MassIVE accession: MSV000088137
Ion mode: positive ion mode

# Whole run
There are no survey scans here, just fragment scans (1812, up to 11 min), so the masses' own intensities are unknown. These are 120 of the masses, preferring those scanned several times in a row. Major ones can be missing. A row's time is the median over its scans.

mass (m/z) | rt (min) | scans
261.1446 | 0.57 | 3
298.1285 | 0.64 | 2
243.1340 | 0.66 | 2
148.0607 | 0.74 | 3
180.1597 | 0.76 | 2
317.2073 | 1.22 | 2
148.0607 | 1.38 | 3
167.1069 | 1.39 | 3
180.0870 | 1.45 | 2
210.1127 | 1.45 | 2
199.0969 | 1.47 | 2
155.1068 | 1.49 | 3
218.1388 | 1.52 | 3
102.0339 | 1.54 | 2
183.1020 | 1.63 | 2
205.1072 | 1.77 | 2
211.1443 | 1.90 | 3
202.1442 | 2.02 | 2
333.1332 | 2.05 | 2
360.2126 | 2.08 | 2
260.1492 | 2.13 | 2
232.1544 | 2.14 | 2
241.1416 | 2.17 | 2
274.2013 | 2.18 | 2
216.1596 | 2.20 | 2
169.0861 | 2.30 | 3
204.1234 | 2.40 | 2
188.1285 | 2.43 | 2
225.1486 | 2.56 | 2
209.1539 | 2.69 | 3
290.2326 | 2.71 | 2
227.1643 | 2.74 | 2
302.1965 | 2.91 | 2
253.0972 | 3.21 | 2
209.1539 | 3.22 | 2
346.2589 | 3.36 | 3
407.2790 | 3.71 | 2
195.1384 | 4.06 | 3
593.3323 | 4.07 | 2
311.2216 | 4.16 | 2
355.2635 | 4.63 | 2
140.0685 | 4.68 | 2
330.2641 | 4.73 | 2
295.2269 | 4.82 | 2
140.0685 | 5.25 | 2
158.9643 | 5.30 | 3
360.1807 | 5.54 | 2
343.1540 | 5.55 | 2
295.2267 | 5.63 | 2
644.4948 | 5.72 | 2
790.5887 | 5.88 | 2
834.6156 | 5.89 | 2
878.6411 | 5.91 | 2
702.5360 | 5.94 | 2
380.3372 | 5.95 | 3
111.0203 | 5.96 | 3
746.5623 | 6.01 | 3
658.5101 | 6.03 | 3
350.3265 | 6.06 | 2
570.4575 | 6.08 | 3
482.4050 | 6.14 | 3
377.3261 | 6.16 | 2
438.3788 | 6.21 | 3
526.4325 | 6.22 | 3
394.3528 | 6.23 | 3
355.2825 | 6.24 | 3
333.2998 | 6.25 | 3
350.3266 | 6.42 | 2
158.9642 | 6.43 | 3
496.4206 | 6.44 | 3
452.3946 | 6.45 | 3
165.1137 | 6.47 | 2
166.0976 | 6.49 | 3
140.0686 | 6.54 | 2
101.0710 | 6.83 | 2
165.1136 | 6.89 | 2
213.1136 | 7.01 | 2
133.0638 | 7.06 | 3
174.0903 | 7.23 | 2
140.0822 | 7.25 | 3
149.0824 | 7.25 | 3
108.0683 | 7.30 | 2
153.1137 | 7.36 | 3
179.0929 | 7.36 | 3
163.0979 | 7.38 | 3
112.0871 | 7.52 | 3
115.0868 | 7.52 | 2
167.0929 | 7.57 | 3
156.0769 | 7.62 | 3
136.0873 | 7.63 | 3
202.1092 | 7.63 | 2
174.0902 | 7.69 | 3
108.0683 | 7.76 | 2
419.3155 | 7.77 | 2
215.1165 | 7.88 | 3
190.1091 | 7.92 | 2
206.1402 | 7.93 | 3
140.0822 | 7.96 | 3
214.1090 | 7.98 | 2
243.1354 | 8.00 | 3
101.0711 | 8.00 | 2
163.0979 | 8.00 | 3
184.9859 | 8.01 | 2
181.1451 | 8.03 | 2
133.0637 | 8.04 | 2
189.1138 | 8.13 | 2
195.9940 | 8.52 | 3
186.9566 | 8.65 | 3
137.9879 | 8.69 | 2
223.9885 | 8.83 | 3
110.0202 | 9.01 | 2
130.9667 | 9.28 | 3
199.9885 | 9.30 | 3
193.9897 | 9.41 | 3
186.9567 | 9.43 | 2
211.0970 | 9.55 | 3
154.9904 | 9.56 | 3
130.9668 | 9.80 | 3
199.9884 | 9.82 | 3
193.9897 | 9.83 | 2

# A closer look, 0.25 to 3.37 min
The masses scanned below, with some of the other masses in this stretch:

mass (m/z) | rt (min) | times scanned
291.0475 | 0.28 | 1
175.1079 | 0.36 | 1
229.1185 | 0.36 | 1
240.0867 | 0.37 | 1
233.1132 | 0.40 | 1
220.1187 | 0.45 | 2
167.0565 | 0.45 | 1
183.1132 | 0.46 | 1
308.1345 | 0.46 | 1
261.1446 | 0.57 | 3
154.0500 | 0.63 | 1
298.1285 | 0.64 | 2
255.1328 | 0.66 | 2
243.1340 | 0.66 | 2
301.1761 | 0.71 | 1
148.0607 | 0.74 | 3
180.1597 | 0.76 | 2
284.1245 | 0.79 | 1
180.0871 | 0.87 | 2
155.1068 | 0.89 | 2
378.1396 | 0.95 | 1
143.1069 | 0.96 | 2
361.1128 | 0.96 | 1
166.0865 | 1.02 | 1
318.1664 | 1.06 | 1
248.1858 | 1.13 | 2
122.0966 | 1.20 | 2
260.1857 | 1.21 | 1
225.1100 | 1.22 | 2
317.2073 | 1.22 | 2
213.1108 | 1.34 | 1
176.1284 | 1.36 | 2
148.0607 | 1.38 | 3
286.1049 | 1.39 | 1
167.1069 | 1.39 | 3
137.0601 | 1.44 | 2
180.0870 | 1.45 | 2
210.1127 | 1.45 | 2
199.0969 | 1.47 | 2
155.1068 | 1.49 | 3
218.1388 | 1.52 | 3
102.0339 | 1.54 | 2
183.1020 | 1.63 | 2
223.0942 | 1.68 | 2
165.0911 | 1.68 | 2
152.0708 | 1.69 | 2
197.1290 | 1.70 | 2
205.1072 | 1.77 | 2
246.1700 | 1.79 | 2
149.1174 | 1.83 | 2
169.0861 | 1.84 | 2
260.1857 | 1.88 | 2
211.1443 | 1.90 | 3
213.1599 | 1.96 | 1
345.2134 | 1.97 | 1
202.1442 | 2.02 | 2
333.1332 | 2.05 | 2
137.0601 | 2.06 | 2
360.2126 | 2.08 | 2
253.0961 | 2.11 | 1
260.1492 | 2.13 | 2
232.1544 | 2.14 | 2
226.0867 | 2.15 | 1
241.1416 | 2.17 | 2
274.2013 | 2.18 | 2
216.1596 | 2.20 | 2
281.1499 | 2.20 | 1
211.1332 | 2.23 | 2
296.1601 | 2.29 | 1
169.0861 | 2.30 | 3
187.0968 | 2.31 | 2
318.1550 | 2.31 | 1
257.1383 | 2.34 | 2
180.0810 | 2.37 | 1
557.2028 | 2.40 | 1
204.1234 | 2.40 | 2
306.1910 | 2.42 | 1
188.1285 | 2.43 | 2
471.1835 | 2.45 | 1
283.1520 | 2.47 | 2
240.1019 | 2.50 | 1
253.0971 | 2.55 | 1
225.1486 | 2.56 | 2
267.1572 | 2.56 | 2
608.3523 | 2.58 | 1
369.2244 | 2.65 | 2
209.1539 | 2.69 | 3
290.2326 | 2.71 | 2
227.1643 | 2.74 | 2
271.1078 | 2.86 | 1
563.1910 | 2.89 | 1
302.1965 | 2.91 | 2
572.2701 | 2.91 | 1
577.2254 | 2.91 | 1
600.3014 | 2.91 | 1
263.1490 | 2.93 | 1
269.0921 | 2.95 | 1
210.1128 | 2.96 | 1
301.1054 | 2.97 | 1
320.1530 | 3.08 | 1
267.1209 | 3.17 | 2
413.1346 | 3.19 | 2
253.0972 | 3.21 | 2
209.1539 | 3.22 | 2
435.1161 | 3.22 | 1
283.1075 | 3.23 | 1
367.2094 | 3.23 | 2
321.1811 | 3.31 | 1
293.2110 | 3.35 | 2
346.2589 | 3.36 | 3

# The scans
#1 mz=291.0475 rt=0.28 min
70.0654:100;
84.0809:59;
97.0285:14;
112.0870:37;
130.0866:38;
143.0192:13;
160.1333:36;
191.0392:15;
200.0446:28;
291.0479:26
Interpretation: Fragments with one fitting formula: 130.0866 C6H12NO2+, 112.0870 C5H10N3+, 97.0285 C5H5O2+, 84.0809 C5H10N+, 70.0654 C4H8N+. No formula scored well. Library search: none.

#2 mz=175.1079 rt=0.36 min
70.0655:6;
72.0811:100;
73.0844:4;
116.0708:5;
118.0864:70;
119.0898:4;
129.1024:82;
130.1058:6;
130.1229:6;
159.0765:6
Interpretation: Level 2: Gly-Val | C7H14N2O3 | [M+H]+ | CC(C)C(NC(=O)CN)C(=O)O. (Organic acids and derivatives / Carboxylic acids and derivatives).
Peak assignments:
- 159.0765 C6H11N2O3+ loss of CH4
- 129.1024 C6H13N2O+ loss of CH2O2
- 118.0864 C5H12NO2+ loss of C2H3NO
- 116.0708 C5H10NO2+ loss of C2H5NO
- 72.0811 C4H10N+ valine immonium
- 70.0655 C4H8N+

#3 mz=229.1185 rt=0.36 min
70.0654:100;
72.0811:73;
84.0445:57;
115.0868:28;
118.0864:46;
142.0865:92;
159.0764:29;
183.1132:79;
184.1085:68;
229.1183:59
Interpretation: Composition C10H17N2O4+; not identified further. Likely class: Carboxylic acids and derivatives.
Peak assignments:
- 229.1183 precursor
- 183.1132 C9H15N2O2+ loss of CH2O2
- 159.0764 C6H11N2O3+ loss of C4H6O
- 142.0865 C7H12NO2+ loss of C3H5NO2
- 118.0864 C5H12NO2+
- 115.0868 C5H11N2O+
- 84.0445 C4H6NO+
- 72.0811 C4H10N+
- 70.0654 C4H8N+

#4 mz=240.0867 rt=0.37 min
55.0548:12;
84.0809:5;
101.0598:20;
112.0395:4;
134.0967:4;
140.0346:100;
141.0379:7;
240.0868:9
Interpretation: Likely formula C11H13NO5 ([M+H]+, ion C11H14NO5+). Likely class: Pyridines and derivatives.
Peak assignments:
- 240.0868 precursor
- 140.0346 C6H6NO3+
- 134.0967 C9H12N+
- 112.0395 C5H6NO2+
- 101.0598 C5H9O2+
- 84.0809 C5H10N+
- 55.0548 C4H7+

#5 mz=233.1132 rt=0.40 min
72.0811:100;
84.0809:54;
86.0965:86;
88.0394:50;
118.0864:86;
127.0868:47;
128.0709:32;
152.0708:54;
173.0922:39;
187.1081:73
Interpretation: [M+H]+ of C9H16N2O5; a weak lead is Aspartyl-Valine, CC(C)C(NC(=O)C(N)CC(=O)O)C(=O)O or something close to it. Likely class: Carboxylic acids and derivatives.
Chance of each structure for C9H16N2O5 [M+H]+:
- Aspartyl-Valine, CC(C)C(NC(=O)C(N)CC(=O)O)C(=O)O, p=0.19
- not listed, p=0.81
Peak assignments:
- 187.1081 C8H15N2O3+ loss of CH2O2
- 173.0922 C7H13N2O3+ loss of C2H4O2
- 152.0708 C8H10NO2+
- 128.0709 C6H10NO2+
- 127.0868 C6H11N2O+
- 118.0864 C5H12NO2+
- 88.0394 C3H6NO2+
- 86.0965 C5H12N+
- 84.0809 C5H10N+
- 72.0811 C4H10N+

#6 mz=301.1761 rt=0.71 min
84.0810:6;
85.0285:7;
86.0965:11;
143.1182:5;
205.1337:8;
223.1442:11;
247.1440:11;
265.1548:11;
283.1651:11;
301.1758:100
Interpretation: Tentative composition C14H25N2O5+. This scan alone may not settle the call.
Chance of each structure for C14H24N2O5 [M+H]+:
- CC12CN3CC(C)(CN(C1)C3C(O)C(O)C(O)CO)C2=O, p=0.12
- not listed, p=0.88
Peak assignments:
- 301.1758 precursor
- 283.1651 C14H23N2O4+ loss of H2O
- 265.1548 C14H21N2O3+ loss of 2 H2O
- 247.1440 C14H19N2O2+ loss of 3 H2O
- 223.1442 C12H19N2O2+ loss of C2H6O3
- 205.1337 C12H17N2O+
- 143.1182 C7H15N2O+
- 86.0965 C5H12N+
- 85.0285 C4H5O2+
- 84.0810 C5H10N+

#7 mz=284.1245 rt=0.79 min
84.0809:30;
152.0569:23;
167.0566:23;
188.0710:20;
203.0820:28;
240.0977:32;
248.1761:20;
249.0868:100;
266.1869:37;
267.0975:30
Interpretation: Tentative composition C12H18N3O5+. The call may need more than this one scan.
Peak assignments:
- 267.0975 C12H15N2O5+ loss of NH3
- 249.0868 C12H13N2O4+ loss of H2O + NH3
- 240.0977 C10H14N3O4+ loss of C2H4O
- 203.0820 C11H11N2O2+
- 188.0710 C11H10NO2+
- 84.0809 C5H10N+

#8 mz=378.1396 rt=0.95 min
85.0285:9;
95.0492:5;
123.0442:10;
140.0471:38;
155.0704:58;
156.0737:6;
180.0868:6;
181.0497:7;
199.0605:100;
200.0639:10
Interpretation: Glucosyringic acid, COc1cc(C(=O)O)cc(OC)c1OC1OC(CO)C(O)C(O)C1O or a close isomer (C15H20O10, [M+NH4]+). Likely class: Tannins.
Chance of each structure for C15H20O10 [M+NH4]+:
- Glucosyringic acid, COc1cc(C(=O)O)cc(OC)c1OC1OC(CO)C(O)C(O)C1O, p=0.40
- Benzoic acid + 1O, 2MeO, O-Hex, COc1cc(C(=O)OC2OC(CO)C(O)C(O)C2O)cc(OC)c1O, p=0.12
- not listed, p=0.48
Peak assignments:
- 199.0605 C9H11O5+
- 181.0497 C9H9O4+
- 180.0868 C6H14NO5+
- 155.0704 C8H11O3+
- 140.0471 C7H8O3+•
- 123.0442 C7H7O2+
- 95.0492 C6H7O+
- 85.0285 C4H5O2+

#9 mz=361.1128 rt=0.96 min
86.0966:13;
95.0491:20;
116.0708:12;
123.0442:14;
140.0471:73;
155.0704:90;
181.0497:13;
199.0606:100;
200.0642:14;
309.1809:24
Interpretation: Elutes with scan 8, and the two masses fit one molecule, C15H20O10, as [M+NH4]+ there and [M+H]+ here. From this scan alone: Neutral losses: C6H10O5 to 199.0606, C6H12O6 to 181.0497. Fragments with one fitting formula: 155.0704 C8H11O3+, 123.0442 C7H7O2+, 116.0708 C5H10NO2+, 95.0491 C6H7O+, 86.0966 C5H12N+. No formula scored well. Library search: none.

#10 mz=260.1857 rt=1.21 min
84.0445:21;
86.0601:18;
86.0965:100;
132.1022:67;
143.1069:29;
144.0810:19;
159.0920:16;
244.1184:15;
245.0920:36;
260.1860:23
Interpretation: Tentative composition C13H26NO4+. This scan alone may not settle the call.
Peak assignments:
- 260.1860 precursor
- 144.0810 C10H10N+
- 143.1069 C8H15O2+
- 132.1022 C6H14NO2+
- 86.0965 C5H12N+
- 86.0601 C4H8NO+
- 84.0445 C4H6NO+

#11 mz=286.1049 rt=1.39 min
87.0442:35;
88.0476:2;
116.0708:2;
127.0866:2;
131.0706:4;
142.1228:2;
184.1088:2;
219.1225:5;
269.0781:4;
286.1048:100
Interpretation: Tentative composition C14H17NNaO4+.
Peak assignments:
- 286.1048 precursor
- 269.0781 C14H14NaO4+ loss of NH3
- 131.0706 C6H11O3+
- 116.0708 C5H10NO2+
- 87.0442 C4H7O2+

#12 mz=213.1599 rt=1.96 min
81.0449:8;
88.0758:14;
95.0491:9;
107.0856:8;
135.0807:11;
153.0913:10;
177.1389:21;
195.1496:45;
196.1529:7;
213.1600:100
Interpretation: Tentative composition C11H21N2O2+.
Peak assignments:
- 213.1600 precursor
- 195.1496 C11H19N2O+ loss of H2O
- 177.1389 C11H17N2+ loss of 2 H2O
- 153.0913 C9H13O2+ loss of C2H8N2
- 135.0807 C9H11O+
- 107.0856 C8H11+
- 95.0491 C6H7O+
- 88.0758 C4H10NO+
- 81.0449 C4H5N2+

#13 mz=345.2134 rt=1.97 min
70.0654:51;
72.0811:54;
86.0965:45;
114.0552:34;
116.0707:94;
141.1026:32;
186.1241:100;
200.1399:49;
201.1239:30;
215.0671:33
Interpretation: Tentative composition C15H29N4O5+.
Peak assignments:
- 215.0671 C8H11N2O5+
- 201.1239 C9H17N2O3+
- 200.1399 C9H18N3O2+
- 186.1241 C8H16N3O2+
- 141.1026 C7H13N2O+
- 116.0707 C5H10NO2+
- 114.0552 C5H8NO2+
- 86.0965 C5H12N+
- 72.0811 C4H10N+
- 70.0654 C4H8N+

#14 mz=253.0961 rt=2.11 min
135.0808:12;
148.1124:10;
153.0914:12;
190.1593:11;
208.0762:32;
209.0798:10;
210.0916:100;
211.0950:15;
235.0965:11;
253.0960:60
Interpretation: Neutral losses: HNCO to 210.0916. Fragments with one fitting formula: 135.0808 C9H11O+. No formula scored well. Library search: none.

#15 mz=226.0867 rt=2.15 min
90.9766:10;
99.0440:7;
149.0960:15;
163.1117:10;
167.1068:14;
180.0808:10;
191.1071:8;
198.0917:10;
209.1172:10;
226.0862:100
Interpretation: Neutral losses: CO to 198.0917, CH2O2 to 180.0808. Fragments with one fitting formula: 163.1117 C11H15O+, 149.0960 C10H13O+. No formula scored well. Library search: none.

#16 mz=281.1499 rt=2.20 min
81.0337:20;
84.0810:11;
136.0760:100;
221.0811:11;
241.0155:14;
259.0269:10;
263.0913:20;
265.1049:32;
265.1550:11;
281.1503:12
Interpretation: [M+H]+ of C14H20N2O4; a weak lead is Tyrosyl-Valine, CC(C)C(NC(=O)C(N)Cc1ccc(O)cc1)C(=O)O or something close to it. Likely class: Carboxylic acids and derivatives.
Chance of each structure for C14H20N2O4 [M+H]+:
- Tyrosyl-Valine, CC(C)C(NC(=O)C(N)Cc1ccc(O)cc1)C(=O)O, p=0.15
- not listed, p=0.85
Peak assignments:
- 281.1503 precursor
- 221.0811 C12H13O4+ loss of C2H8N2
- 136.0760 C8H10NO+
- 84.0810 C5H10N+
- 81.0337 C5H5O+

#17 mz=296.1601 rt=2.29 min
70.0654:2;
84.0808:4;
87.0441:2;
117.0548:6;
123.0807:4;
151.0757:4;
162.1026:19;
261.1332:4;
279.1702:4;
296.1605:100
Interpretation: Candidate ion formulas, none certain: C14H22N3O4+ 0.87. The first would be C14H21N3O4 as [M+H]+. Under C14H22N3O4+: peaks explained: 162.1026 C9H12N3+, 151.0757 C9H11O2+, 123.0807 C8H11O+, 117.0548 C5H9O3+, 87.0441 C4H7O2+, 84.0808 C5H10N+, 70.0654 C4H8N+. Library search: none.

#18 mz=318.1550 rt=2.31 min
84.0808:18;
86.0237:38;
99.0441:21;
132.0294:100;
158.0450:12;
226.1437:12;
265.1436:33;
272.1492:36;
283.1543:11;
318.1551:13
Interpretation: Tentative composition C14H24NO7+.
Peak assignments:
- 318.1551 precursor
- 272.1492 C13H22NO5+ loss of CH2O2
- 226.1437 C12H20NO3+ loss of C2H4O4
- 158.0450 C6H8NO4+
- 132.0294 C4H6NO4+
- 99.0441 C5H7O2+
- 86.0237 C3H4NO2+
- 84.0808 C5H10N+

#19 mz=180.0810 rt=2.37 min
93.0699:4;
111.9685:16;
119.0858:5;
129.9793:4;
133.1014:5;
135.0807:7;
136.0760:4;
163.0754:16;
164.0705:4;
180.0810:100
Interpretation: Tentative composition C13H10N+. May be an in-source fragment.

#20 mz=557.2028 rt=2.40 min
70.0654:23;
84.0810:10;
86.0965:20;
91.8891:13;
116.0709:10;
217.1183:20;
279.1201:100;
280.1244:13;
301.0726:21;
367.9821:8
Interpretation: Fragments with one fitting formula: 116.0709 C5H10NO2+, 86.0965 C5H12N+, 84.0810 C5H10N+, 70.0654 C4H8N+. No formula scored well. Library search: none.

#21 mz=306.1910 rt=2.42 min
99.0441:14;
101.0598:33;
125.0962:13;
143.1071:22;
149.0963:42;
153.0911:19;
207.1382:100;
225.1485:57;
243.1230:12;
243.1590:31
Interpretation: Likely formula C14H24O6 ([M+NH4]+, ion C14H28NO6+).
Peak assignments:
- 243.1590 C13H23O4+ loss of CH5NO2
- 243.1230 C12H19O5+
- 225.1485 C13H21O3+
- 207.1382 C13H19O2+
- 153.0911 C9H13O2+
- 149.0963 C10H13O+
- 143.1071 C8H15O2+
- 125.0962 C8H13O+
- 101.0598 C5H9O2+
- 99.0441 C5H7O2+

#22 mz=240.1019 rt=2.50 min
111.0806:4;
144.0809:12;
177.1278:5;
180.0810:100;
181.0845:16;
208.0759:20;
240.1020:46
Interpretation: Tentative composition C15H14NO2+.
Chance of each structure for C15H13NO2 [M+H]+:
- Hydroxyacetylaminofluorene, CC(=O)N(O)c1ccc2c(c1)Cc1ccccc1-2, p=0.12
- methyl 1-methylbenzo[g]indole-3-carboxylate, COC(=O)c1cn(C)c2c1ccc1ccccc12, p=0.04
- not listed, p=0.84
Peak assignments:
- 240.1020 precursor
- 208.0759 C14H10NO+ loss of CH4O
- 180.0810 C13H10N+ loss of C2H4O2
- 144.0809 C10H10N+ loss of C5H4O2

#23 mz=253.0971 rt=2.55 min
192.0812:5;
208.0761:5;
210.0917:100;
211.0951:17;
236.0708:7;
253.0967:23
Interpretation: [M+H]+ of C15H12N2O2; a weak lead is Oxcarbazepine, NC(=O)N1c2ccccc2CC(=O)c2ccccc21 or something close to it. Likely class: Benzazepines.
Chance of each structure for C15H12N2O2 [M+H]+:
- Oxcarbazepine, NC(=O)N1c2ccccc2CC(=O)c2ccccc21, p=0.36
- NC(=O)N1C2=CC3OC3C=C2C=Cc2ccccc21, p=0.10
- Carbamazepine-10,11-epoxide, NC(=O)N1c2ccccc2C2OC2c2ccccc21, p=0.04
- 2-Hydroxycarbamazepine, NC(=O)N1c2ccccc2C=Cc2cc(O)ccc21, p=0.03
- not listed, p=0.47
Peak assignments:
- 253.0967 precursor
- 236.0708 C15H10NO2+ loss of NH3
- 210.0917 C14H12NO+ loss of HNCO
- 208.0761 C14H10NO+ loss of CH3NO
- 192.0812 C14H10N+ loss of CH3NO2

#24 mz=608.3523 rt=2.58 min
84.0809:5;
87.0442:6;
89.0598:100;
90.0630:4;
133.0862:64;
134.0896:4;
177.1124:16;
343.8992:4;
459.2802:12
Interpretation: Fragments with one fitting formula: 133.0862 C6H13O3+, 89.0598 C4H9O2+, 87.0442 C4H7O2+, 84.0809 C5H10N+. No formula scored well. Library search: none.

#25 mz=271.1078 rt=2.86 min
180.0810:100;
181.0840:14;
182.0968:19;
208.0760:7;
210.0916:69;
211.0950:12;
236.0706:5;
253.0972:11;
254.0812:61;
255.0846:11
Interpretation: 10,11-Dihydro-10,11-dihydroxycarbamazepine, C15H14N2O3, [M+H]+, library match (level 2). SMILES C1(O)c2ccccc2N(C(N)=O)c2ccccc2C1O. Class: Organoheterocyclic compounds / Benzazepines.
Peak assignments:
- 254.0812 C15H12NO3+ loss of NH3
- 253.0972 C15H13N2O2+ loss of H2O
- 236.0706 C15H10NO2+ loss of H2O + NH3
- 210.0916 C14H12NO+ loss of CH3NO2
- 208.0760 C14H10NO+ loss of CH5NO2
- 182.0968 C13H12N+ loss of C2H3NO3
- 180.0810 C13H10N+ loss of C2H5NO3

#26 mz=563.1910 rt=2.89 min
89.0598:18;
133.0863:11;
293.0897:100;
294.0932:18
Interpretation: Elutes with scan 25, and the two masses fit one molecule, C15H14N2O3, as [M+H]+ there and [2M+Na]+ here. Going by this scan only: Fragments with one fitting formula: 133.0863 C6H13O3+, 89.0598 C4H9O2+. No formula scored well. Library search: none.

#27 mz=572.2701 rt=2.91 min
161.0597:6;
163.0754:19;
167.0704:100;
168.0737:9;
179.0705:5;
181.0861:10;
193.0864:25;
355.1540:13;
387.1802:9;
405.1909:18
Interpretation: [M+NH4]+ of C27H38O12; a weak lead is Ssioriside, COc1cc(CC(CO)C(COC2OCC(O)C(O)C2O)Cc2cc(OC)c(O)c(OC)c2)cc(OC)c1O or something close to it. Likely class: Lignan glycosides.
Peak assignments:
- 405.1909 C22H29O7+
- 193.0864 C11H13O3+
- 181.0861 C10H13O3+
- 179.0705 C10H11O3+
- 167.0704 C9H11O3+
- 163.0754 C10H11O2+
- 161.0597 C10H9O2+

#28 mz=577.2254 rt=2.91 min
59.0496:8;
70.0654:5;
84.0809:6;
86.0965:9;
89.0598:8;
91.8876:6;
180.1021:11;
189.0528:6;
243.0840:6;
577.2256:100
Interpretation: Elutes with scan 27, and the two masses fit one molecule, C27H38O12, as [M+NH4]+ there and [M+Na]+ here. Going by this scan only: Fragments with one fitting formula: 89.0598 C4H9O2+, 86.0965 C5H12N+, 84.0809 C5H10N+, 70.0654 C4H8N+, 59.0496 C3H7O+. No formula scored well. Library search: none.

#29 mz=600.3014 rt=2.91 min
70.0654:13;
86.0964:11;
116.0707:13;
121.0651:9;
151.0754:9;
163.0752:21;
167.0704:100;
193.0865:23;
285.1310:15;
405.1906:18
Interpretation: Tentative composition C29H46NO12+.
Peak assignments:
- 405.1906 C22H29O7+
- 193.0865 C11H13O3+
- 167.0704 C9H11O3+
- 163.0752 C10H11O2+
- 151.0754 C9H11O2+
- 121.0651 C8H9O+

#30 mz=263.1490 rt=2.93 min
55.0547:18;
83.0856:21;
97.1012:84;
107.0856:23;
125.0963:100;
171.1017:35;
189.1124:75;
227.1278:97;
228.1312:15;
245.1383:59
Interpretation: C12H22O6, [M+H]+: MG 9:1;O2 or an isomer (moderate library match). Compound class: monoacylglycerol.
Peak assignments:
- 245.1383 C12H21O5+ loss of H2O
- 227.1278 C12H19O4+ loss of 2 H2O
- 189.1124 C9H17O4+ loss of C3H6O2
- 171.1017 C9H15O3+ loss of C3H8O3
- 125.0963 C8H13O+
- 107.0856 C8H11+
- 97.1012 C7H13+
- 83.0856 C6H11+
- 55.0547 C4H7+

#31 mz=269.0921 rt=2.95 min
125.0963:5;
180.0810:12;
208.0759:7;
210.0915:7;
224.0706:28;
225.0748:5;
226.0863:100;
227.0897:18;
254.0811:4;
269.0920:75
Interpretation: Likely formula C15H12N2O3 ([M+H]+, ion C15H13N2O3+). Likely class: Benzazepines.
Chance of each structure for C15H12N2O3 [M+H]+:
- 2,3-Dihydroxycarbamazepine, NC(=O)N1c2ccccc2C=Cc2cc(O)c(O)cc21, p=0.27
- not listed, p=0.73
Peak assignments:
- 269.0920 precursor
- 226.0863 C14H12NO2+ loss of HNCO
- 224.0706 C14H10NO2+ loss of CH3NO
- 210.0915 C14H12NO+ loss of CHNO2
- 208.0759 C14H10NO+ loss of CH3NO2
- 180.0810 C13H10N+ loss of C2H3NO3

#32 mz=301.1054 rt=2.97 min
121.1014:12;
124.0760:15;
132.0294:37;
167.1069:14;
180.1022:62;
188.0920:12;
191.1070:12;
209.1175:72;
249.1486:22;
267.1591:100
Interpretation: Elutes with scan 30, and the two masses fit one molecule, C12H22O6, as [M+H]+ there and [M+K]+ here. From this scan alone: Fragments with one fitting formula: 167.1069 C10H15O2+, 124.0760 C7H10NO+, 121.1014 C9H13+. No formula scored well. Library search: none.

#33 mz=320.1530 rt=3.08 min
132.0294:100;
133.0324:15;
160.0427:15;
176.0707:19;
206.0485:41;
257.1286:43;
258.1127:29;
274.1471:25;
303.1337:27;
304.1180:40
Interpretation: Neutral losses: CH2O2 to 274.1471. No formula scored well. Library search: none.

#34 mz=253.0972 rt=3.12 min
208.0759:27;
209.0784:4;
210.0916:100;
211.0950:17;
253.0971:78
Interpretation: [M+H]+ of C15H12N2O2; best candidate, uncertain: Oxcarbazepine, NC(=O)N1c2ccccc2CC(=O)c2ccccc21. Likely class: Benzazepines.
Chance of each structure for C15H12N2O2 [M+H]+:
- Oxcarbazepine, NC(=O)N1c2ccccc2CC(=O)c2ccccc21, p=0.55
- NC(=O)N1C2=CC3OC3C=C2C=Cc2ccccc21, p=0.10
- Carbamazepine-10,11-epoxide, NC(=O)N1c2ccccc2C2OC2c2ccccc21, p=0.04
- 2-Hydroxycarbamazepine, NC(=O)N1c2ccccc2C=Cc2cc(O)ccc21, p=0.03
- not listed, p=0.28
Peak assignments:
- 253.0971 precursor
- 210.0916 C14H12NO+ loss of HNCO
- 208.0759 C14H10NO+ loss of CH3NO

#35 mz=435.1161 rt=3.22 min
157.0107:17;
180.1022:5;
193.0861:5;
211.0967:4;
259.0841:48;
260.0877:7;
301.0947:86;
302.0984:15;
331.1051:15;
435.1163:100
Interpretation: Likely formula C21H20N2O7 ([M+Na]+, ion C21H20N2NaO7+). Likely class: Benzazepines. This ion alone may not settle the call.
Peak assignments:
- 435.1163 precursor
- 331.1051 C18H16N2NaO3+
- 301.0947 C17H14N2NaO2+
- 259.0841 C15H12N2NaO+
- 211.0967 C11H15O4+
- 193.0861 C11H13O3+
- 180.1022 C10H14NO2+
- 157.0107 C4H6NaO5+

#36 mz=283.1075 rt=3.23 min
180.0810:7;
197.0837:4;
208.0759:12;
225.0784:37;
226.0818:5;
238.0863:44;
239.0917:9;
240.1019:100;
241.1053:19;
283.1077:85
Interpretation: Likely formula C16H14N2O3 ([M+H]+, ion C16H15N2O3+). Likely class: Benzazepines.
Chance of each structure for C16H14N2O3 [M+H]+:
- 3-hydroxy-2-methoxybenzo[b][1]benzazepine-11-carboxamide, COc1cc2c(cc1O)C=Cc1ccccc1N2C(N)=O, p=0.27
- 3-hydroxy-4-methoxybenzo[b][1]benzazepine-11-carboxamide, COc1c(O)ccc2c1C=Cc1ccccc1N2C(N)=O, p=0.03
- not listed, p=0.70
Peak assignments:
- 283.1077 precursor
- 240.1019 C15H14NO2+ loss of HNCO
- 238.0863 C15H12NO2+ loss of CH3NO
- 225.0784 C14H11NO2+•
- 208.0759 C14H10NO+ loss of C2H5NO2
- 180.0810 C13H10N+

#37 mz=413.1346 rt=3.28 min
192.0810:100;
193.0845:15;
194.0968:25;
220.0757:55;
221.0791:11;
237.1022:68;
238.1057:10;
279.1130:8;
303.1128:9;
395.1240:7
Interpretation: Elutes with scan 35, and the two masses fit one molecule, C21H20N2O7, as [M+Na]+ there and [M+H]+ here. [M+H]+ of C21H20N2O7; best candidate, uncertain: carbamazepine N-glucuronide, O=C(O)C1OC(NC(=O)N2c3ccccc3C=Cc3ccccc32)C(O)C(O)C1O. Likely class: Benzazepines.
Chance of each structure for C21H20N2O7 [M+H]+:
- carbamazepine N-glucuronide, O=C(O)C1OC(NC(=O)N2c3ccccc3C=Cc3ccccc32)C(O)C(O)C1O, p=0.54
- O=C(O)C1OC(O)C(NC(=O)N2c3ccccc3C=Cc3ccccc32)C(O)C1O (in silico), p=0.03
- not listed, p=0.43
Peak assignments:
- 395.1240 C21H19N2O6+ loss of H2O
- 303.1128 C19H15N2O2+
- 279.1130 C17H15N2O2+
- 237.1022 C15H13N2O+
- 220.0757 C15H10NO+
- 194.0968 C14H12N+
- 192.0810 C14H10N+

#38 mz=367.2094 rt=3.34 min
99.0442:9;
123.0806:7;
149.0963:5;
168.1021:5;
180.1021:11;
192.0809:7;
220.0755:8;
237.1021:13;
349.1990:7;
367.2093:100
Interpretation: Neutral losses: H2O to 349.1990. Fragments with one fitting formula: 168.1021 C9H14NO2+, 149.0963 C10H13O+, 123.0806 C8H11O+, 99.0442 C5H7O2+. No formula scored well. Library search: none.

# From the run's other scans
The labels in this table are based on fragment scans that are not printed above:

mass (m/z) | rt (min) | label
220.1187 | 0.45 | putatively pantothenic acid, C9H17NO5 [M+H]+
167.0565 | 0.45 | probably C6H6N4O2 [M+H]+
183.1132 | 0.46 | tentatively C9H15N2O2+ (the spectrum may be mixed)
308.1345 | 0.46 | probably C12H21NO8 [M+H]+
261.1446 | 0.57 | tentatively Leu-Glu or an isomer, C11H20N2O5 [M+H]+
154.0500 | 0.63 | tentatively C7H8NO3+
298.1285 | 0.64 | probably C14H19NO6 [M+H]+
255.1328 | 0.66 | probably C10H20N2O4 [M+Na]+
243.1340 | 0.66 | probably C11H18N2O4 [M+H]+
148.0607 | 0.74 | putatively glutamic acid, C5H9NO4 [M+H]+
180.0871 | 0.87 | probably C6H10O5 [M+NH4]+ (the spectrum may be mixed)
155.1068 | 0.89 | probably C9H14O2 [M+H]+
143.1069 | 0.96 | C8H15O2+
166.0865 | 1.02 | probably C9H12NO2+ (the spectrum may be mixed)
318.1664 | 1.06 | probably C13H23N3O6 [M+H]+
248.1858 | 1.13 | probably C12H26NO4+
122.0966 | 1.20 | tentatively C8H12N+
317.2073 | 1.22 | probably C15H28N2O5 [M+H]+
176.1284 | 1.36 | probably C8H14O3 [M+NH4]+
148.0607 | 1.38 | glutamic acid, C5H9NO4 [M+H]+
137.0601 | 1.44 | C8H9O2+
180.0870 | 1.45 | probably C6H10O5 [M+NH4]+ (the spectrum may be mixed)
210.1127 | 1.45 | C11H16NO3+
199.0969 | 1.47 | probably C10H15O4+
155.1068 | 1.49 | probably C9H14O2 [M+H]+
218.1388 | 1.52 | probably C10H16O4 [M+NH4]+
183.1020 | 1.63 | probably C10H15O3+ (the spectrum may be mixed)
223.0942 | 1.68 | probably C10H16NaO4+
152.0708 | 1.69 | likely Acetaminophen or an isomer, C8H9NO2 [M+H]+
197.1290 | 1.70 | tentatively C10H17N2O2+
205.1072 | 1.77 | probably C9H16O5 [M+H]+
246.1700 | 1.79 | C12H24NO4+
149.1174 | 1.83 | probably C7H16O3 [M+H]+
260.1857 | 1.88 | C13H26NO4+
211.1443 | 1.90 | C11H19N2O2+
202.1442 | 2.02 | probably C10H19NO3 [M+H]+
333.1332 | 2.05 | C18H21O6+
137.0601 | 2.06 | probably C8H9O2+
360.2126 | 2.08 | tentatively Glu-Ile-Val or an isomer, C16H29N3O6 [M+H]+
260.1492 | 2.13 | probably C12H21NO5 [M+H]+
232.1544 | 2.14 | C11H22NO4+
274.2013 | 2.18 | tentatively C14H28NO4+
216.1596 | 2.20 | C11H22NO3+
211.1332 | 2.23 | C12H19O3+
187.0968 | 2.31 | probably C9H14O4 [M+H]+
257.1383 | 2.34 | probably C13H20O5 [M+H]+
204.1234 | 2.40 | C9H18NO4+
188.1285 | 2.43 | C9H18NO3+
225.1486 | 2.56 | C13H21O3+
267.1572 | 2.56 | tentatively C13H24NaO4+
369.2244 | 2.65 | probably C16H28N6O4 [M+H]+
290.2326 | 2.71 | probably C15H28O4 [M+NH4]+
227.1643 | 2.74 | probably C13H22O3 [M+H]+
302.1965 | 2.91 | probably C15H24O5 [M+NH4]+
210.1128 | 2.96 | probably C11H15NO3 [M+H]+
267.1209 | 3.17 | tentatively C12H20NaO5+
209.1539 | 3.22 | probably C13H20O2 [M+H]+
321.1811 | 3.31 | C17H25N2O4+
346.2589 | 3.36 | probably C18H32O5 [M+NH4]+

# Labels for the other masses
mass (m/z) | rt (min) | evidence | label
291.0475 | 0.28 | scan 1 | unassigned
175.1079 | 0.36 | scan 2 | putatively Gly-Val, C7H14N2O3 [M+H]+
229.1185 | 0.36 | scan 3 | C10H17N2O4+
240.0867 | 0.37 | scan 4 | probably C11H13NO5 [M+H]+
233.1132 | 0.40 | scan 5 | tentatively Aspartyl-Valine or an isomer, C9H16N2O5 [M+H]+
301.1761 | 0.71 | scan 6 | tentatively C14H25N2O5+
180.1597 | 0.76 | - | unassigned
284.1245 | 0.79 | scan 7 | tentatively C12H18N3O5+
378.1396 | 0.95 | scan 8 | Glucosyringic acid or an isomer, C15H20O10 [M+NH4]+
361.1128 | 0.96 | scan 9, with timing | probably [M+H]+ of the molecule that gives 378.1396 (Glucosyringic acid or an isomer)
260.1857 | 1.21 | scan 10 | tentatively C13H26NO4+
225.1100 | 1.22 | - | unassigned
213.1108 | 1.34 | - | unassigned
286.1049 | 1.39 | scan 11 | tentatively C14H17NNaO4+
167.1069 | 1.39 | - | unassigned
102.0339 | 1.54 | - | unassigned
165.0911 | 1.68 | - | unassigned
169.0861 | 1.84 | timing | probably [M+H-2H2O]+ of the molecule that gives 205.1072 (C9H16O5)
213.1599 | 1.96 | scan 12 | tentatively C11H21N2O2+
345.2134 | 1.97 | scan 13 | tentatively C15H29N4O5+
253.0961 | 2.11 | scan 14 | unassigned
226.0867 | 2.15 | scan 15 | unassigned
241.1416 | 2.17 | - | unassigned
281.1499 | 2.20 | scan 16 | tentatively Tyrosyl-Valine or an isomer, C14H20N2O4 [M+H]+
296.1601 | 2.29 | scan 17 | unassigned
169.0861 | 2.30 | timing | probably [M+H-H2O]+ of the molecule that gives 187.0968 (C9H14O4)
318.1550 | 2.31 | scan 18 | tentatively C14H24NO7+
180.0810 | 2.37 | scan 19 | tentatively C13H10N+
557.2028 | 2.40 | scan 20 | unassigned
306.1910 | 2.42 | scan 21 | probably C14H24O6 [M+NH4]+
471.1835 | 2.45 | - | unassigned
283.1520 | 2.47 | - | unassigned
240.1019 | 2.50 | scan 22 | tentatively C15H14NO2+
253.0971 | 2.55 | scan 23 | tentatively Oxcarbazepine or an isomer, C15H12N2O2 [M+H]+
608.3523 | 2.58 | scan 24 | unassigned
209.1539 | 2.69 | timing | probably [M+H-H2O]+ of the molecule that gives 227.1643 (C13H22O3)
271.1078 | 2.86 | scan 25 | putatively 10,11-Dihydro-10,11-dihydroxycarbamazepine, C15H14N2O3 [M+H]+
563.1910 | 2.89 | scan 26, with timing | probably [2M+Na]+ of the molecule that gives 271.1078 (putatively 10,11-Dihydro-10,11-dihydroxycarbamazepine)
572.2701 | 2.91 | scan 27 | tentatively Ssioriside or an isomer, C27H38O12 [M+NH4]+
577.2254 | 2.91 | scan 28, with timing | probably [M+Na]+ of the molecule that gives 572.2701 (tentatively Ssioriside or an isomer)
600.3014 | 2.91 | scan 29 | tentatively C29H46NO12+
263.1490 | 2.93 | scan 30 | tentatively MG 9:1;O2 or an isomer, C12H22O6 [M+H]+
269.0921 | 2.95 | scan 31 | probably C15H12N2O3 [M+H]+
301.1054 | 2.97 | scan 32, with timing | probably [M+K]+ of the molecule that gives 263.1490 (tentatively MG 9:1;O2 or an isomer)
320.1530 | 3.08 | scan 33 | unassigned
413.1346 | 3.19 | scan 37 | tentatively carbamazepine N-glucuronide, C21H20N2O7 [M+H]+
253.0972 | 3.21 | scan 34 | tentatively Oxcarbazepine, C15H12N2O2 [M+H]+
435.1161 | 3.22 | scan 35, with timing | probably [M+Na]+ of the molecule that gives 413.1346 (tentatively carbamazepine N-glucuronide)
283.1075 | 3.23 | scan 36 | probably C16H14N2O3 [M+H]+
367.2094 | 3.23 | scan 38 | unassigned
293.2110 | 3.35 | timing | probably [M+H-2H2O]+ of the molecule that gives 346.2589 (C18H32O5)

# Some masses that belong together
- At 0.95 min, 2 masses probably come from one molecule, Glucosyringic acid or an isomer (C15H20O10): 378.1396 [M+NH4]+ and 361.1128 [M+H]+.
- At 1.77 min, 2 masses probably come from one molecule, C9H16O5: 205.1072 [M+H]+ and 169.0861 [M+H-2H2O]+.
- At 2.31 min, 2 masses probably come from one molecule, C9H14O4: 187.0968 [M+H]+ and 169.0861 [M+H-H2O]+.
- At 2.74 min, 2 masses probably come from one molecule, C13H22O3: 227.1643 [M+H]+ and 209.1539 [M+H-H2O]+.
- At 2.86 min, 2 masses probably come from one molecule, putatively 10,11-Dihydro-10,11-dihydroxycarbamazepine (C15H14N2O3): 271.1078 [M+H]+ and 563.1910 [2M+Na]+.
- At 2.91 min, 2 masses probably come from one molecule, tentatively Ssioriside or an isomer (C27H38O12): 572.2701 [M+NH4]+ and 577.2254 [M+Na]+.
- At 2.93 min, 2 masses probably come from one molecule, tentatively MG 9:1;O2 or an isomer (C12H22O6): 263.1490 [M+H]+ and 301.1054 [M+K]+.
- At 3.19 min, 2 masses probably come from one molecule, tentatively carbamazepine N-glucuronide (C21H20N2O7): 413.1346 [M+H]+ and 435.1161 [M+Na]+.
- At 3.36 min, 2 masses probably come from one molecule, C18H32O5: 346.2589 [M+NH4]+ and 293.2110 [M+H-2H2O]+.